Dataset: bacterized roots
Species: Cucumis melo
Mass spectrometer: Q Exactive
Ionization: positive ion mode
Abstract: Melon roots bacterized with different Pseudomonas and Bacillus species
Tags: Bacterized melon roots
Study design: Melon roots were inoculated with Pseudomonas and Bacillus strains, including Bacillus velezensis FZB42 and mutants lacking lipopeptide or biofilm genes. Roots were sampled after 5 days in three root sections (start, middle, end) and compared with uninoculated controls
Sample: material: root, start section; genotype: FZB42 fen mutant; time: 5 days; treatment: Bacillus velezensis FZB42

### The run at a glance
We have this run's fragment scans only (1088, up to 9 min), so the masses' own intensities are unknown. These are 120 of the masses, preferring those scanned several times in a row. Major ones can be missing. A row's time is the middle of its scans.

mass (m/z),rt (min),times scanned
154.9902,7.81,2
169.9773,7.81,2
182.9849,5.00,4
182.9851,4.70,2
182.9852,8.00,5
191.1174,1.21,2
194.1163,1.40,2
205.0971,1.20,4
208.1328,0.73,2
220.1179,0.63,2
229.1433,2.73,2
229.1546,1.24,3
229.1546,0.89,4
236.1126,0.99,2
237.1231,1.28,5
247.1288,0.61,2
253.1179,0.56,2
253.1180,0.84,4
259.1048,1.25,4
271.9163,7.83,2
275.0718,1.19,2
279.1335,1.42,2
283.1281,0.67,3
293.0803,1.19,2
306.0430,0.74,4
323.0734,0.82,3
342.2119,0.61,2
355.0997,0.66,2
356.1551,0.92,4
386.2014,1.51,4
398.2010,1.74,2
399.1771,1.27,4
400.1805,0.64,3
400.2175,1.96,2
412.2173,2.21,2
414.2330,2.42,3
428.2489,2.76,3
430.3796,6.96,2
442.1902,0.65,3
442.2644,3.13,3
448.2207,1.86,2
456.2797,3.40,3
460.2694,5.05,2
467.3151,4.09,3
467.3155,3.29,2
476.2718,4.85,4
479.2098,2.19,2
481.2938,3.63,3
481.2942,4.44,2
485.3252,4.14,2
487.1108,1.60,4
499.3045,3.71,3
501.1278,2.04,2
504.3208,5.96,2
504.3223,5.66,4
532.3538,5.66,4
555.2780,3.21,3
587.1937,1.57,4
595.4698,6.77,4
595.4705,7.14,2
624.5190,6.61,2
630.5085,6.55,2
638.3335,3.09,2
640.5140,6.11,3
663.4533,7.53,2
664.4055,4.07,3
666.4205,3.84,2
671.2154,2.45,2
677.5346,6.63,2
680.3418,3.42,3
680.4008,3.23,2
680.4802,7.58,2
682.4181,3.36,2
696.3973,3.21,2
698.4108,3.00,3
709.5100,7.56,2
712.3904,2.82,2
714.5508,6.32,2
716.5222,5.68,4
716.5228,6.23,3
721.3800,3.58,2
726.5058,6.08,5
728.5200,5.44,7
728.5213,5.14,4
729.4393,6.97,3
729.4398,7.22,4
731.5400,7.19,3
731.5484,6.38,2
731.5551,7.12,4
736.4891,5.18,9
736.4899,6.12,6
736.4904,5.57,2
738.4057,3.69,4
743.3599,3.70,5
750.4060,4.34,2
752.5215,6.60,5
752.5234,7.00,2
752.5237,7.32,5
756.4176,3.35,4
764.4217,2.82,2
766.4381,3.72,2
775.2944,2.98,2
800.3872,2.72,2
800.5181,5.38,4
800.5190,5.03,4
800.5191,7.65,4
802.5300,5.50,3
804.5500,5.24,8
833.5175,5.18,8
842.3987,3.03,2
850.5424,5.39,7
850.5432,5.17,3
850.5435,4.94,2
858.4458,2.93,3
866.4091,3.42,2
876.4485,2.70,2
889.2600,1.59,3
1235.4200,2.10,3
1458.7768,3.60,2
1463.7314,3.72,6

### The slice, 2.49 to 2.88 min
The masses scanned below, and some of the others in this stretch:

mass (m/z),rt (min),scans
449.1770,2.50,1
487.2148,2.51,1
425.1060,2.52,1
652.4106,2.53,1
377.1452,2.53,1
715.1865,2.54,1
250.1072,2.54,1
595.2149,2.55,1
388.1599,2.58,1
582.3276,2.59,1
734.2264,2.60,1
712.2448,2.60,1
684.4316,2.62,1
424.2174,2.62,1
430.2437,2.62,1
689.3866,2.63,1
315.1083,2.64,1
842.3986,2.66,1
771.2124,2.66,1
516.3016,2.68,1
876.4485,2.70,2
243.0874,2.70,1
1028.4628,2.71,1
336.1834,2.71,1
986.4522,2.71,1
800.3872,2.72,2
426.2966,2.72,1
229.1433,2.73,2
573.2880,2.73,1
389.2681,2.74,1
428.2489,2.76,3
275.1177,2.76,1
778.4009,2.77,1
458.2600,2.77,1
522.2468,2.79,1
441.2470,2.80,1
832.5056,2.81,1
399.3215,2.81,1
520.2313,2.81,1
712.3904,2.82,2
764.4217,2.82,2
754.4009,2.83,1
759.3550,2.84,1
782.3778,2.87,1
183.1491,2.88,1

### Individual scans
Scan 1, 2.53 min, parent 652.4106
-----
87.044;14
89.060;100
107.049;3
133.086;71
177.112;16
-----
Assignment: Level 3: C28H58O15 | [M+NH4]+ | HO-PEG14-OH or isomer | OCCOCCOCCOCCOCCOCCOCCOCCOCCOCCOCCOCCOCCOCCO.
Peaks: m/z 177.112 C8H17O4+; m/z 133.086 C6H13O3+; m/z 89.060 C4H9O2+; m/z 87.044 C4H7O2+

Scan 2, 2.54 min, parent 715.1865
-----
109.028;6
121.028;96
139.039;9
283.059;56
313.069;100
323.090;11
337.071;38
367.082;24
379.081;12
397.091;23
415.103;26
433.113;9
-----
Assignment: C34H35O17+; most likely C34H34O17 as [M+H]+. No structure assigned. Estimated probability 0.99. Class: Flavonoids.
Peaks: m/z 433.113 C21H21O10+; m/z 415.103 C21H19O9+; m/z 397.091 C21H17O8+; m/z 379.081 C21H15O7+; m/z 367.082 C20H15O7+; m/z 337.071 C19H13O6+; m/z 323.090 C19H15O5+; m/z 313.069 C17H13O6+; m/z 283.059 C16H11O5+; m/z 139.039 C7H7O3+; m/z 121.028 C7H5O2+; m/z 109.028 C6H5O2+
Candidates for C34H34O17 [M+H]+, with the chance of each: O=C(OCC1OC(OC2C(c3c(O)cc4oc(-c5ccc(O)cc5)cc(=O)c4c3O)OC(CO)C(O)C2O)C(O)C(O)C1O)c1ccc(O)cc1 (in silico) (15%); O=C(OCC1OC(Oc2cc3oc(-c4ccc(O)cc4)cc(=O)c3c(O)c2C2OC(CO)C(O)C(O)C2O)C(O)C(O)C1O)c1ccc(O)cc1 (in silico) (6%); not listed (79%)

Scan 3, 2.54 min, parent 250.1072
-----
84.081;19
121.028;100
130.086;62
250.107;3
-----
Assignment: C13H16NO4+; most likely C13H15NO4 as [M+H]+. No structure assigned. Estimated probability 0.98.
Peaks: m/z 250.107 precursor; m/z 130.086 C6H12NO2+; m/z 121.028 C7H5O2+; m/z 84.081 C5H10N+
Candidates for C13H15NO4 [M+H]+, with the chance of each: 1-(4-hydroxybenzoyl)piperidine-2-carboxylic acid, O=C(O)C1CCCCN1C(=O)c1ccc(O)cc1 (12%); 1-(4-hydroxybenzoyl)-2-methylpyrrolidine-2-carboxylic acid, CC1(C(=O)O)CCCN1C(=O)c1ccc(O)cc1 (5%); not listed (83%)

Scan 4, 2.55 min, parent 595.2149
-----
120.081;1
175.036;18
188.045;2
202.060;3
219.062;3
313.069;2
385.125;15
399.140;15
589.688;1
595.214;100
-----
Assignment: C30H36NaO11+; most likely C30H36O11 as [M+Na]+. No structure assigned. Estimated probability 0.98.
Peaks: m/z 595.214 precursor; m/z 399.140 C20H24NaO7+; m/z 385.125 C19H22NaO7+; m/z 219.062 C10H12NaO4+; m/z 202.060 C10H11NaO3+•; m/z 188.045 C9H9NaO3+•; m/z 175.036 C8H8NaO3+
Candidates for C30H36O11 [M+Na]+, with the chance of each: COc1cc(C(O)C(CO)Oc2ccc(C(O)C(CO)Oc3ccc(C=CCO)cc3OC)cc2OC)ccc1O (in silico) (13%); COc1cc(C(O)C(CO)Oc2c(OC)cc(C3Oc4c(O)cc(CCCO)cc4C3CO)cc2OC)ccc1O (in silico) (6%); COc1cc(C(O)C(CO)Oc2ccc(C3OC(c4ccc(O)c(OC)c4)C(CO)C3CO)cc2OC)ccc1O (3%); COc1ccc(C(O)C(CO)Oc2c(OC)cc(C3Oc4c(O)cc(CCCO)cc4C3CO)cc2OC)cc1O (3%); not listed (75%)

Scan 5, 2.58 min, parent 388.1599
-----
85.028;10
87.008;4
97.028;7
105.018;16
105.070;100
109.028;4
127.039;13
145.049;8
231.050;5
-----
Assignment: C17H26NO9+; most likely C17H22O9 as [M+NH4]+. No structure assigned. Estimated probability 0.99.
Peaks: m/z 231.050 C9H11O7+; m/z 145.049 C6H9O4+; m/z 127.039 C6H7O3+; m/z 105.070 C8H9+; m/z 105.018 C3H5O4+; m/z 97.028 C5H5O2+; m/z 85.028 C4H5O2+
Candidates for C17H22O9 [M+NH4]+, with the chance of each: CC(OC1OC(COC(=O)CC(=O)O)C(O)C(O)C1O)c1ccccc1 (in silico) (19%); O=C(O)CC(=O)OCC1OC(OCCc2ccccc2)C(O)C(O)C1O (in silico) (3%); not listed (78%)

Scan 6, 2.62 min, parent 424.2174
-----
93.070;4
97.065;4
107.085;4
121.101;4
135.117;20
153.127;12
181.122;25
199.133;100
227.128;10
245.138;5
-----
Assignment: C18H34NO10+; most likely C18H30O10 as [M+NH4]+. No structure assigned. Estimated probability 0.92. Class: Fatty Acyls.
Peaks: m/z 245.138 C12H21O5+; m/z 227.128 C12H19O4+; m/z 199.133 C11H19O3+; m/z 181.122 C11H17O2+; m/z 153.127 C10H17O+; m/z 135.117 C10H15+; m/z 121.101 C9H13+

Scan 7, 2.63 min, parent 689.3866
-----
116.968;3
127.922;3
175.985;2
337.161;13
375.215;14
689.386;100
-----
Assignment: C36H58NaO11+; most likely C36H58O11 as [M+Na]+. No structure assigned. Estimated probability 0.92.
Peaks: m/z 689.386 precursor; m/z 337.161 C16H26NaO6+

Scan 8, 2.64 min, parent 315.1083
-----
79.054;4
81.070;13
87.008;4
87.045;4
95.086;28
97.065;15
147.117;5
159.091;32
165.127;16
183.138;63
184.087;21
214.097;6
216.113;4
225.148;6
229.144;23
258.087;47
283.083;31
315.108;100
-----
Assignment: C15H15N4O4+; most likely C15H14N4O4 as [M+H]+. No structure assigned. A better scan would help confirm this. Estimated probability 0.90.
Peaks: m/z 315.108 precursor; m/z 283.083 C14H11N4O3+ (loss of CH4O); m/z 258.087 C13H12N3O3+ (loss of C2H3NO); m/z 216.113 C12H14N3O+ (loss of C3HNO3); m/z 214.097 C12H12N3O+; m/z 184.087 C11H10N3+; m/z 159.091 C10H11N2+; m/z 97.065 C6H9O+; m/z 95.086 C7H11+; m/z 87.045 C4H7O2+; m/z 87.008 C3H3O3+; m/z 81.070 C6H9+; m/z 79.054 C6H7+

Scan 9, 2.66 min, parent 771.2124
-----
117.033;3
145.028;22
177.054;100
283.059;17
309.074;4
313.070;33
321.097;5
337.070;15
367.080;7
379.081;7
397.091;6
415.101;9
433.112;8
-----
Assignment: Composition C37H39O18+; not identified further. Estimated probability 1.00. Class: Flavonoids.
Peaks: m/z 433.112 C21H21O10+; m/z 415.101 C21H19O9+; m/z 397.091 C21H17O8+; m/z 379.081 C21H15O7+; m/z 367.080 C20H15O7+; m/z 337.070 C19H13O6+; m/z 321.097 C16H17O7+; m/z 313.070 C17H13O6+; m/z 283.059 C16H11O5+; m/z 177.054 C10H9O3+; m/z 145.028 C9H5O2+

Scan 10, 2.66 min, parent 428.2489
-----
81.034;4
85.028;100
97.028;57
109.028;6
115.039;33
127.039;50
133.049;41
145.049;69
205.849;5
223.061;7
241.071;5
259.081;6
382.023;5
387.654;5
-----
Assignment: C18H38NO10+; most likely C18H34O10 as [M+NH4]+. No structure assigned. Estimated probability 0.99. Class: Fatty Acyls.
Peaks: m/z 145.049 C6H9O4+; m/z 133.049 C5H9O4+; m/z 127.039 C6H7O3+; m/z 115.039 C5H7O3+; m/z 109.028 C6H5O2+; m/z 97.028 C5H5O2+; m/z 85.028 C4H5O2+; m/z 81.034 C5H5O+

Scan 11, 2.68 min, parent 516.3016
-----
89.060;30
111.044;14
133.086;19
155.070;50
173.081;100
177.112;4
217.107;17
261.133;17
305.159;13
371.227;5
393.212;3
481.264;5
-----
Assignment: C22H46NO12+; most likely C22H42O12 as [M+NH4]+. No structure assigned. Estimated probability 0.96.
Peaks: m/z 481.264 C22H41O11+ (loss of H2O + NH3); m/z 371.227 C16H35O9+; m/z 261.133 C12H21O6+; m/z 217.107 C10H17O5+; m/z 177.112 C8H17O4+; m/z 173.081 C8H13O4+; m/z 155.070 C8H11O3+; m/z 133.086 C6H13O3+; m/z 111.044 C6H7O2+; m/z 89.060 C4H9O2+

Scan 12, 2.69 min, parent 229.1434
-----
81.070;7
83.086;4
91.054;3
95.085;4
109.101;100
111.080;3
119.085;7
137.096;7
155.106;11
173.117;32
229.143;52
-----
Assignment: Composition C12H21O4+; not identified further. Estimated probability 1.00.
Peaks: m/z 229.143 precursor; m/z 173.117 C9H17O3+ (loss of C3H4O); m/z 155.106 C9H15O2+ (loss of C3H6O2); m/z 137.096 C9H13O+ (loss of C3H8O3); m/z 119.085 C9H11+; m/z 109.101 C8H13+; m/z 81.070 C6H9+

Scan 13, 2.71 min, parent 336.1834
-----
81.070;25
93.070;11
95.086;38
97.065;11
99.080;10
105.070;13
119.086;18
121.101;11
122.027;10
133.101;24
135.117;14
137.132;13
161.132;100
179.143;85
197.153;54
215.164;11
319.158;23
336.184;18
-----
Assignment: C15H30NO5S+; most likely C15H29NO5S as [M+H]+. No structure assigned. Estimated probability 0.98.
Peaks: m/z 336.184 precursor; m/z 319.158 C15H27O5S+ (loss of NH3); m/z 215.164 C12H23O3+; m/z 197.153 C12H21O2+; m/z 179.143 C12H19O+; m/z 161.132 C12H17+; m/z 137.132 C10H17+; m/z 135.117 C10H15+; m/z 133.101 C10H13+; m/z 122.027 C3H8NO2S+; m/z 121.101 C9H13+; m/z 119.086 C9H11+; m/z 105.070 C8H9+; m/z 99.080 C6H11O+; m/z 97.065 C6H9O+; m/z 95.086 C7H11+; m/z 93.070 C7H9+; m/z 81.070 C6H9+

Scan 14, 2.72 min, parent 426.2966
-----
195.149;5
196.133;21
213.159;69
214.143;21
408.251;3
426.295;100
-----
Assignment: Tentative formulas, best first: C22H40N3O5+ 0.33.

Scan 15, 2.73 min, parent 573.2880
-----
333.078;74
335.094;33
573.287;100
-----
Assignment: C26H46NaO12+; most likely C26H46O12 as [M+Na]+. No structure assigned. Estimated probability 0.99.
Peaks: m/z 573.287 precursor; m/z 335.094 C11H20NaO10+; m/z 333.078 C11H18NaO10+

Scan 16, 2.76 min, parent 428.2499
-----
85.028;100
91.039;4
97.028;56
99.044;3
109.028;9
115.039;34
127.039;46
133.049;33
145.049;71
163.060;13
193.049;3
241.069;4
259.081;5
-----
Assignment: C18H38NO10+; most likely C18H34O10 as [M+NH4]+. No structure assigned. Estimated probability 1.00. Class: Fatty Acyls.
Peaks: m/z 163.060 C6H11O5+; m/z 145.049 C6H9O4+; m/z 133.049 C5H9O4+; m/z 127.039 C6H7O3+; m/z 115.039 C5H7O3+; m/z 109.028 C6H5O2+; m/z 97.028 C5H5O2+; m/z 85.028 C4H5O2+

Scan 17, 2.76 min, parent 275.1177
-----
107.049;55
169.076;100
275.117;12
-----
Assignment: Composition C18H15N2O+; not identified further. Estimated probability 0.99.
Peaks: m/z 275.117 precursor; m/z 169.076 C11H9N2+; m/z 107.049 C7H7O+

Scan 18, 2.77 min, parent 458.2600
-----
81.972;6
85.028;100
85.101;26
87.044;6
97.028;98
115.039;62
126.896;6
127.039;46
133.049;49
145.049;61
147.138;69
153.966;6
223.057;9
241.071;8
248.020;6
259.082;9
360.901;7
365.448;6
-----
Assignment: C19H40NO11+; most likely C19H36O11 as [M+NH4]+. No structure assigned. Estimated probability 0.95.
Peaks: m/z 241.071 C11H13O6+; m/z 147.138 C8H19O2+; m/z 145.049 C6H9O4+; m/z 133.049 C5H9O4+; m/z 127.039 C6H7O3+; m/z 115.039 C5H7O3+; m/z 97.028 C5H5O2+; m/z 87.044 C4H7O2+; m/z 85.101 C6H13+; m/z 85.028 C4H5O2+
Candidates for C19H36O11 [M+NH4]+, with the chance of each: CCCCCCOCCOC1OC(COC2OCC(O)C(O)C2O)C(O)C(O)C1O (in silico) (10%); not listed (90%)

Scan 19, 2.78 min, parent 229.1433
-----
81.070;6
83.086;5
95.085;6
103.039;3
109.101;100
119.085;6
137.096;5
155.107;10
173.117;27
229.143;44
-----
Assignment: C12H21O4+; most likely C12H20O4 as [M+H]+. No structure assigned. Estimated probability 0.92.
Peaks: m/z 229.143 precursor; m/z 173.117 C9H17O3+ (loss of C3H4O); m/z 155.107 C9H15O2+ (loss of C3H6O2); m/z 137.096 C9H13O+ (loss of C3H8O3); m/z 119.085 C9H11+; m/z 109.101 C8H13+; m/z 95.085 C7H11+; m/z 83.086 C6H11+; m/z 81.070 C6H9+

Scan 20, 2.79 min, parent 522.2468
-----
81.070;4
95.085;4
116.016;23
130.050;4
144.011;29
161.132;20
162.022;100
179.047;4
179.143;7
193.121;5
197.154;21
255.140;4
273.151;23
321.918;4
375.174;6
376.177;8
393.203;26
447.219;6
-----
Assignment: C22H40N3O9S+; most likely C22H39N3O9S as [M+H]+. No structure assigned. Estimated probability 0.97. Class: Carboxylic acids and derivatives.
Peaks: m/z 393.203 C17H33N2O6S+; m/z 376.177 C17H30NO6S+; m/z 273.151 C14H25O3S+; m/z 197.154 C12H21O2+; m/z 193.121 C12H17O2+; m/z 179.143 C12H19O+; m/z 162.022 C5H8NO3S+; m/z 161.132 C12H17+; m/z 144.011 C5H6NO2S+; m/z 130.050 C5H8NO3+; m/z 116.016 C4H6NOS+; m/z 95.085 C7H11+; m/z 81.070 C6H9+
Candidates for C22H39N3O9S [M+H]+, with the chance of each: NC(CCC(=O)NC(CSC(CCCCCCCCCO)CC(=O)O)C(=O)NCC(=O)O)C(=O)O (in silico) (17%); not listed (83%)

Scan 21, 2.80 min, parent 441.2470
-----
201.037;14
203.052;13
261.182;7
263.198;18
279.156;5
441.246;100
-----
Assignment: C21H38NaO8+; most likely C21H38O8 as [M+Na]+. No structure assigned. Estimated probability 0.99.
Peaks: m/z 441.246 precursor; m/z 279.156 C14H24NaO4+; m/z 263.198 C15H28NaO2+; m/z 261.182 C15H26NaO2+; m/z 203.052 C6H12NaO6+; m/z 201.037 C6H10NaO6+

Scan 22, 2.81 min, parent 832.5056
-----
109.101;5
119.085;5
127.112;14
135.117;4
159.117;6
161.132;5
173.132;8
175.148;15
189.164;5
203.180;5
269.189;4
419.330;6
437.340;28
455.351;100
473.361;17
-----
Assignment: C42H74NO15+; most likely C42H70O15 as [M+NH4]+. No structure assigned. Estimated probability 0.95. Class: Steroids and steroid derivatives.
Peaks: m/z 473.361 C30H49O4+; m/z 455.351 C30H47O3+; m/z 437.340 C30H45O2+; m/z 419.330 C30H43O+; m/z 269.189 C19H25O+; m/z 203.180 C15H23+; m/z 189.164 C14H21+; m/z 175.148 C13H19+; m/z 173.132 C13H17+; m/z 161.132 C12H17+; m/z 159.117 C12H15+; m/z 127.112 C8H15O+; m/z 119.085 C9H11+; m/z 109.101 C8H13+

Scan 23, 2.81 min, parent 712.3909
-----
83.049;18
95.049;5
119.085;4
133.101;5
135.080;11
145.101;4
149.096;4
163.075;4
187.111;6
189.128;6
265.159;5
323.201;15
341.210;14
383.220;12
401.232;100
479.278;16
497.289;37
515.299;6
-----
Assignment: C36H58NO13+; most likely C36H54O13 as [M+NH4]+. No structure assigned. Estimated probability 0.97. Class: Steroids and steroid derivatives.
Peaks: m/z 515.299 C30H43O7+; m/z 401.232 C24H33O5+; m/z 383.220 C24H31O4+; m/z 341.210 C22H29O3+; m/z 323.201 C22H27O2+; m/z 265.159 C19H21O+; m/z 189.128 C13H17O+; m/z 187.111 C13H15O+; m/z 163.075 C10H11O2+; m/z 149.096 C10H13O+; m/z 145.101 C11H13+; m/z 135.080 C9H11O+; m/z 133.101 C10H13+; m/z 95.049 C6H7O+; m/z 83.049 C5H7O+

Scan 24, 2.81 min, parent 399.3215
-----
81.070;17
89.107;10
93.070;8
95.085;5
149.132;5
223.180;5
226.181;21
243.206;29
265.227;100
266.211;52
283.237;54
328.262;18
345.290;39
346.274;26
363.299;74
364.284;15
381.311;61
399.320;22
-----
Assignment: C22H43N2O4+; most likely C22H42N2O4 as [M+H]+. No structure assigned. Estimated probability 0.98.
Peaks: m/z 399.320 precursor; m/z 381.311 C22H41N2O3+ (loss of H2O); m/z 364.284 C22H38NO3+ (loss of H2O + NH3); m/z 363.299 C22H39N2O2+ (loss of 2 H2O); m/z 346.274 C22H36NO2+ (loss of 2 H2O + NH3); m/z 345.290 C22H37N2O+ (loss of 3 H2O); m/z 328.262 C22H34NO+; m/z 283.237 C16H31N2O2+; m/z 266.211 C16H28NO2+; m/z 265.227 C16H29N2O+; m/z 243.206 C13H27N2O2+; m/z 226.181 C13H24NO2+; m/z 223.180 C13H23N2O+; m/z 149.132 C11H17+; m/z 95.085 C7H11+; m/z 93.070 C7H9+; m/z 89.107 C4H13N2+; m/z 81.070 C6H9+

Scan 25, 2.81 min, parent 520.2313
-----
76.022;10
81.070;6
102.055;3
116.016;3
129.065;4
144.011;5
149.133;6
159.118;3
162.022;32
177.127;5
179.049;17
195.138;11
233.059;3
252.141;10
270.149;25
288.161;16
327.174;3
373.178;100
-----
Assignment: C22H38N3O9S+; most likely C22H37N3O9S as [M+H]+. No structure assigned. Estimated probability 0.92. Class: Carboxylic acids and derivatives.
Peaks: m/z 373.178 C17H29N2O5S+; m/z 288.161 C14H26NO3S+; m/z 252.141 C14H22NOS+; m/z 195.138 C12H19O2+; m/z 177.127 C12H17O+; m/z 162.022 C5H8NO3S+; m/z 149.133 C11H17+; m/z 144.011 C5H6NO2S+; m/z 129.065 C5H9N2O2+; m/z 81.070 C6H9+; m/z 76.022 C2H6NS+

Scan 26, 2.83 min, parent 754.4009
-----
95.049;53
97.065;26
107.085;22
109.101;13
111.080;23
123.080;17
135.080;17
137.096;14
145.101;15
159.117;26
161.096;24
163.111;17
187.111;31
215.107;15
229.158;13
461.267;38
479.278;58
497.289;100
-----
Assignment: Ion formula probably C38H60NO14+. Estimated probability 0.76.
Peaks: m/z 497.289 C30H41O6+; m/z 229.158 C16H21O+; m/z 215.107 C14H15O2+; m/z 187.111 C13H15O+; m/z 163.111 C11H15O+; m/z 161.096 C11H13O+; m/z 159.117 C12H15+; m/z 145.101 C11H13+; m/z 137.096 C9H13O+; m/z 135.080 C9H11O+; m/z 123.080 C8H11O+; m/z 111.080 C7H11O+; m/z 109.101 C8H13+; m/z 107.085 C8H11+; m/z 97.065 C6H9O+; m/z 95.049 C6H7O+

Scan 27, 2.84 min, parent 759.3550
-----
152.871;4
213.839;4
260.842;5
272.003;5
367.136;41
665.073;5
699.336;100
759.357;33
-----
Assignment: C38H56NaO14+; most likely C38H56O14 as [M+Na]+. No structure assigned. Estimated probability 0.97. Class: Steroids and steroid derivatives.

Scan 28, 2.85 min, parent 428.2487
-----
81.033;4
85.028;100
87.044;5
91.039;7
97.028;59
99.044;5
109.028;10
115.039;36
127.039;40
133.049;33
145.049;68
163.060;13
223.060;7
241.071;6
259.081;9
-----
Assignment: C18H38NO10+; most likely C18H34O10 as [M+NH4]+. No structure assigned. Estimated probability 1.00. Class: Fatty Acyls.
Peaks: m/z 223.060 C11H11O5+; m/z 163.060 C6H11O5+; m/z 145.049 C6H9O4+; m/z 133.049 C5H9O4+; m/z 127.039 C6H7O3+; m/z 115.039 C5H7O3+; m/z 109.028 C6H5O2+; m/z 99.044 C5H7O2+; m/z 97.028 C5H5O2+; m/z 91.039 C3H7O3+; m/z 87.044 C4H7O2+; m/z 85.028 C4H5O2+; m/z 81.033 C5H5O+

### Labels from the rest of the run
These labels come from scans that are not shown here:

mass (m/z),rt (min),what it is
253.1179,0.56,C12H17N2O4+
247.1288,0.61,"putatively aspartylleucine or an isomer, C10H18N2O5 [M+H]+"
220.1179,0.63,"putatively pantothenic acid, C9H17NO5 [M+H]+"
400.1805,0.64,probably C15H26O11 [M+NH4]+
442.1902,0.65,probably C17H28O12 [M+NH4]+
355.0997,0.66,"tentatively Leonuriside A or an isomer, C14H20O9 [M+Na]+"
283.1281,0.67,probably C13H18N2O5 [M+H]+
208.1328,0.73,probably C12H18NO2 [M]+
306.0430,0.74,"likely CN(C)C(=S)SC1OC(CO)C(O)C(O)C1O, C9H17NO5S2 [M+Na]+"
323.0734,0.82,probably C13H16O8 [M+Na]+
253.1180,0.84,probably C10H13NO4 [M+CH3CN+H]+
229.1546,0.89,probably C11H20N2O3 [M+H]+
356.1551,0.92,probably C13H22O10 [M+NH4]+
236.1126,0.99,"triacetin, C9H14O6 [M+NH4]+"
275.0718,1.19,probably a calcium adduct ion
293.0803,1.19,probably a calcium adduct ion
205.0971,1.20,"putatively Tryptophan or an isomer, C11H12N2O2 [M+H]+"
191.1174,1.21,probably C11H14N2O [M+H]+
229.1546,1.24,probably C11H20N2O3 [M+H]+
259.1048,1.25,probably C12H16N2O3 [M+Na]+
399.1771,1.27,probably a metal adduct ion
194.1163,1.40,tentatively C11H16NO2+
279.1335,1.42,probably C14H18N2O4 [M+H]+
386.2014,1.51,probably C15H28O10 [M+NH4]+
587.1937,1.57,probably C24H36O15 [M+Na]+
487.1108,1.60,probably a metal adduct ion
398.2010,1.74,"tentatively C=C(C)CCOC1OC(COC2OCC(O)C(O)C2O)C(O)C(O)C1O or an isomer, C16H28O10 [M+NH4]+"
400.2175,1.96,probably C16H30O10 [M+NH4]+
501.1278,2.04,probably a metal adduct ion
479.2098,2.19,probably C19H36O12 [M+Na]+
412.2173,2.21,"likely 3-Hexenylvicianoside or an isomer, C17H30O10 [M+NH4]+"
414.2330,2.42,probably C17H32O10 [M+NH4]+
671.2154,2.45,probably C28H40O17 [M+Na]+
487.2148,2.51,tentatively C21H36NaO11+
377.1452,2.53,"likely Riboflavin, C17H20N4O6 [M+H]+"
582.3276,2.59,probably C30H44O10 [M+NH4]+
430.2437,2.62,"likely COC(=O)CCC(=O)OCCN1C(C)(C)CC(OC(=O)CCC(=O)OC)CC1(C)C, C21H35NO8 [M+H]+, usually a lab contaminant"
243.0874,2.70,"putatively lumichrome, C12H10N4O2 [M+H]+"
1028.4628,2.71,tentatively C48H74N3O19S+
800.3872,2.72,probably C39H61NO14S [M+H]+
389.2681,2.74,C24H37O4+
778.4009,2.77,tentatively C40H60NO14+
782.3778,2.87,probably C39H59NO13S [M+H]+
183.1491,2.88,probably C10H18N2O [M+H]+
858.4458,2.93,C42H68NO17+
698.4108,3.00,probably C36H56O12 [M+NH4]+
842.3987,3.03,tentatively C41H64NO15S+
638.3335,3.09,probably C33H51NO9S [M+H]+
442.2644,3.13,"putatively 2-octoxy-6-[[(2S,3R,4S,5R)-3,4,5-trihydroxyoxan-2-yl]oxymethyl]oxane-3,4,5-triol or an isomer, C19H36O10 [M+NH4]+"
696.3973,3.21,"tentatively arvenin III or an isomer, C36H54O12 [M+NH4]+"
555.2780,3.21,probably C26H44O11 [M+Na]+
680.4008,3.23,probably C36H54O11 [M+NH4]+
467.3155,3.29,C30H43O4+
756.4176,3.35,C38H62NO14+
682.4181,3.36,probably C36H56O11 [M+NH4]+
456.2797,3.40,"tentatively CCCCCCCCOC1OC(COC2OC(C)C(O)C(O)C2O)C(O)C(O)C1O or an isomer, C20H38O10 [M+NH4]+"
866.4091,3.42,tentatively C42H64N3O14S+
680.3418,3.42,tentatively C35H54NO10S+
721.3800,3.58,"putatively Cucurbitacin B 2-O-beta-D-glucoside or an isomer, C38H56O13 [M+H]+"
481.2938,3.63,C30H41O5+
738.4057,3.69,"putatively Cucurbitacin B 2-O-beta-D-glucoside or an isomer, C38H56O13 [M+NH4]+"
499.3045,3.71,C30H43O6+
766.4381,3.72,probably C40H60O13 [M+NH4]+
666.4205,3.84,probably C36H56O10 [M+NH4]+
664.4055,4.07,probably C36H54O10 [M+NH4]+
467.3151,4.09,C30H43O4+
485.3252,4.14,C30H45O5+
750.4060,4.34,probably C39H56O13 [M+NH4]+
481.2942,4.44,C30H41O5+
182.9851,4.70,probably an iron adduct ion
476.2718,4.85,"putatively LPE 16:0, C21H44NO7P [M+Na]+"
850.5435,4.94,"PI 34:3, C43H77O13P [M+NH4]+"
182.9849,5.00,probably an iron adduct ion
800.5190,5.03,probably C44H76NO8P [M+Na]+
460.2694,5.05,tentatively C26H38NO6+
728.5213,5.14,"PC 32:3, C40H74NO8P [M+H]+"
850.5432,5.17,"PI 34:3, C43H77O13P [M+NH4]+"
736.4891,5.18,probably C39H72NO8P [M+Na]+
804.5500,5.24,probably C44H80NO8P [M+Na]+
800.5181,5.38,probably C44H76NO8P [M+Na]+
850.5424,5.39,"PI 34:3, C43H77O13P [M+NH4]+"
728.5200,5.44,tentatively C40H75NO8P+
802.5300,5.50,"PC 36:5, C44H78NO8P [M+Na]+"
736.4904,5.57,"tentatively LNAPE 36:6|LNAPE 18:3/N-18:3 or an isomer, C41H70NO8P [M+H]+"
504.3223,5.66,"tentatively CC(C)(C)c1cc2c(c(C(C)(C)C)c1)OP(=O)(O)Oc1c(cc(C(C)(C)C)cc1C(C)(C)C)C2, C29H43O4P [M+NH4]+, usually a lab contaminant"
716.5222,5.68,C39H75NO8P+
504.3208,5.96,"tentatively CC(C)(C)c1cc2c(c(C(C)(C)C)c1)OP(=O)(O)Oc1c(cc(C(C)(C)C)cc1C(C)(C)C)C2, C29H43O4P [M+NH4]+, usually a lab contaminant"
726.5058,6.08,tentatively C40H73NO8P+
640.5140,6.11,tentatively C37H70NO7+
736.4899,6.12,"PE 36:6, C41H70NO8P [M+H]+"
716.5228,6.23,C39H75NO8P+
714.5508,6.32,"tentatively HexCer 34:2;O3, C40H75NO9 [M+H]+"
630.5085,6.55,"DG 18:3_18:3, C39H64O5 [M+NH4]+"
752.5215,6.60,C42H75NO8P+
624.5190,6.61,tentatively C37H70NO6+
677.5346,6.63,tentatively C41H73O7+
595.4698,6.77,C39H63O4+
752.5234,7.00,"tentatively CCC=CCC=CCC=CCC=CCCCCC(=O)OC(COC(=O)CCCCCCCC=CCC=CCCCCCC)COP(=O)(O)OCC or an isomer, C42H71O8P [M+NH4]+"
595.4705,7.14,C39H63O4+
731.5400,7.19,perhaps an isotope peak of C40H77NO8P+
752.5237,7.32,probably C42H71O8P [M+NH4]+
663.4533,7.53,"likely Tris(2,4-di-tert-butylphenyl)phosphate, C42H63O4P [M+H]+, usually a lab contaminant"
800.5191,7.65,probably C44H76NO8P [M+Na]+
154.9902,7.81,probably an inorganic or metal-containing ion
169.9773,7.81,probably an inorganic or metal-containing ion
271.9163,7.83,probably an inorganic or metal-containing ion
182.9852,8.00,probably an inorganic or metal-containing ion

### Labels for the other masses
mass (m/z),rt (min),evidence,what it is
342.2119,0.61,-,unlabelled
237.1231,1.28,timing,probably [M+H]+ of the molecule that gives 259.1048 (C12H16N2O3)
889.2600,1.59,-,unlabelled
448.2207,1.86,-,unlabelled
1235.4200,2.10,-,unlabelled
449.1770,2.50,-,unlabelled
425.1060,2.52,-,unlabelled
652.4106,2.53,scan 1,"tentatively HO-PEG14-OH or an isomer, C28H58O15 [M+NH4]+, usually a lab contaminant"
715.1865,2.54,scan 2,probably C34H34O17 [M+H]+
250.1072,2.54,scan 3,probably C13H15NO4 [M+H]+
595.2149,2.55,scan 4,probably C30H36O11 [M+Na]+
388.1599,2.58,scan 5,probably C17H22O9 [M+NH4]+
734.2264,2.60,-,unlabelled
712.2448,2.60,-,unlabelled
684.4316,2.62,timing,probably [M+NH4]+ of the molecule that gives 689.3866 (C36H58O11)
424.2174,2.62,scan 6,probably C18H30O10 [M+NH4]+
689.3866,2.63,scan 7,probably C36H58O11 [M+Na]+
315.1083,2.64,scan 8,probably C15H14N4O4 [M+H]+
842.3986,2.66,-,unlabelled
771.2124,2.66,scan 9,C37H39O18+
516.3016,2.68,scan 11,probably C22H42O12 [M+NH4]+
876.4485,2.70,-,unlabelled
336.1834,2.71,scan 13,probably C15H29NO5S [M+H]+
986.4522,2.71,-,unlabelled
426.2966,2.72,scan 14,unlabelled
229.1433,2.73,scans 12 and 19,probably C12H20O4 [M+H]+
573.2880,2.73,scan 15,probably C26H46O12 [M+Na]+
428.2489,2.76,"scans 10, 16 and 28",probably C18H34O10 [M+NH4]+
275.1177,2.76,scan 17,C18H15N2O+
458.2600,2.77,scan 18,probably C19H36O11 [M+NH4]+
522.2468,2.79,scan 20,probably C22H39N3O9S [M+H]+
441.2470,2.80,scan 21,probably C21H38O8 [M+Na]+
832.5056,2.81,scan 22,probably C42H70O15 [M+NH4]+
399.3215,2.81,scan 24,probably C22H42N2O4 [M+H]+
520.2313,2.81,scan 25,probably C22H37N3O9S [M+H]+
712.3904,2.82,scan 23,probably C36H54O13 [M+NH4]+
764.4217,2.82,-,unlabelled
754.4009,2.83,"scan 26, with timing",probably [M+NH4]+ of the molecule that gives 759.3550 (C38H56O14)
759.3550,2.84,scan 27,probably C38H56O14 [M+Na]+
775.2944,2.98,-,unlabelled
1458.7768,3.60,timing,probably [2M+NH4]+ of the molecule that gives 721.3800 (putatively Cucurbitacin B 2-O-beta-D-glucoside or an isomer)
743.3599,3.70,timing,probably [M+Na]+ of the molecule that gives 738.4057 (putatively Cucurbitacin B 2-O-beta-D-glucoside or an isomer)
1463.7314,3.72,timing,probably [2M+Na]+ of the molecule that gives 738.4057 (putatively Cucurbitacin B 2-O-beta-D-glucoside or an isomer)
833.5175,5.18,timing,probably [M+H]+ of the molecule that gives 850.5432 (PI 34:3)
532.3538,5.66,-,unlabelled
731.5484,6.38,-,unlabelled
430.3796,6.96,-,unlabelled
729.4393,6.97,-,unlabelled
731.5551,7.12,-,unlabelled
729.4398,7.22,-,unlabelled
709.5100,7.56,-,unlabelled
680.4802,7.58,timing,"probably [M+NH4]+ of the molecule that gives 663.4533 (likely Tris(2,4-di-tert-butylphenyl)phosphate), usually a lab contaminant"

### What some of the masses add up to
- At 1.25 min, 2 masses probably come from one molecule, C12H16N2O3: 259.1048 [M+Na]+ and 237.1231 [M+H]+.
- At 2.63 min, 2 masses probably come from one molecule, C36H58O11: 689.3866 [M+Na]+ and 684.4316 [M+NH4]+.
- At 2.84 min, 2 masses probably come from one molecule, C38H56O14: 759.3550 [M+Na]+ and 754.4009 [M+NH4]+.
- At 3.58 min, 2 masses probably come from one molecule, putatively Cucurbitacin B 2-O-beta-D-glucoside or an isomer (C38H56O13): 721.3800 [M+H]+ and 1458.7768 [2M+NH4]+.
- At 3.69 min, 3 masses probably come from one molecule, putatively Cucurbitacin B 2-O-beta-D-glucoside or an isomer (C38H56O13): 738.4057 [M+NH4]+, 743.3599 [M+Na]+ and 1463.7314 [2M+Na]+.
- At 5.17 min, 2 masses probably come from one molecule, PI 34:3 (C43H77O13P): 850.5432 [M+NH4]+ and 833.5175 [M+H]+.
- At 7.53 min, 2 masses probably come from one molecule, likely Tris(2,4-di-tert-butylphenyl)phosphate (C42H63O4P), usually a lab contaminant: 663.4533 [M+H]+ and 680.4802 [M+NH4]+.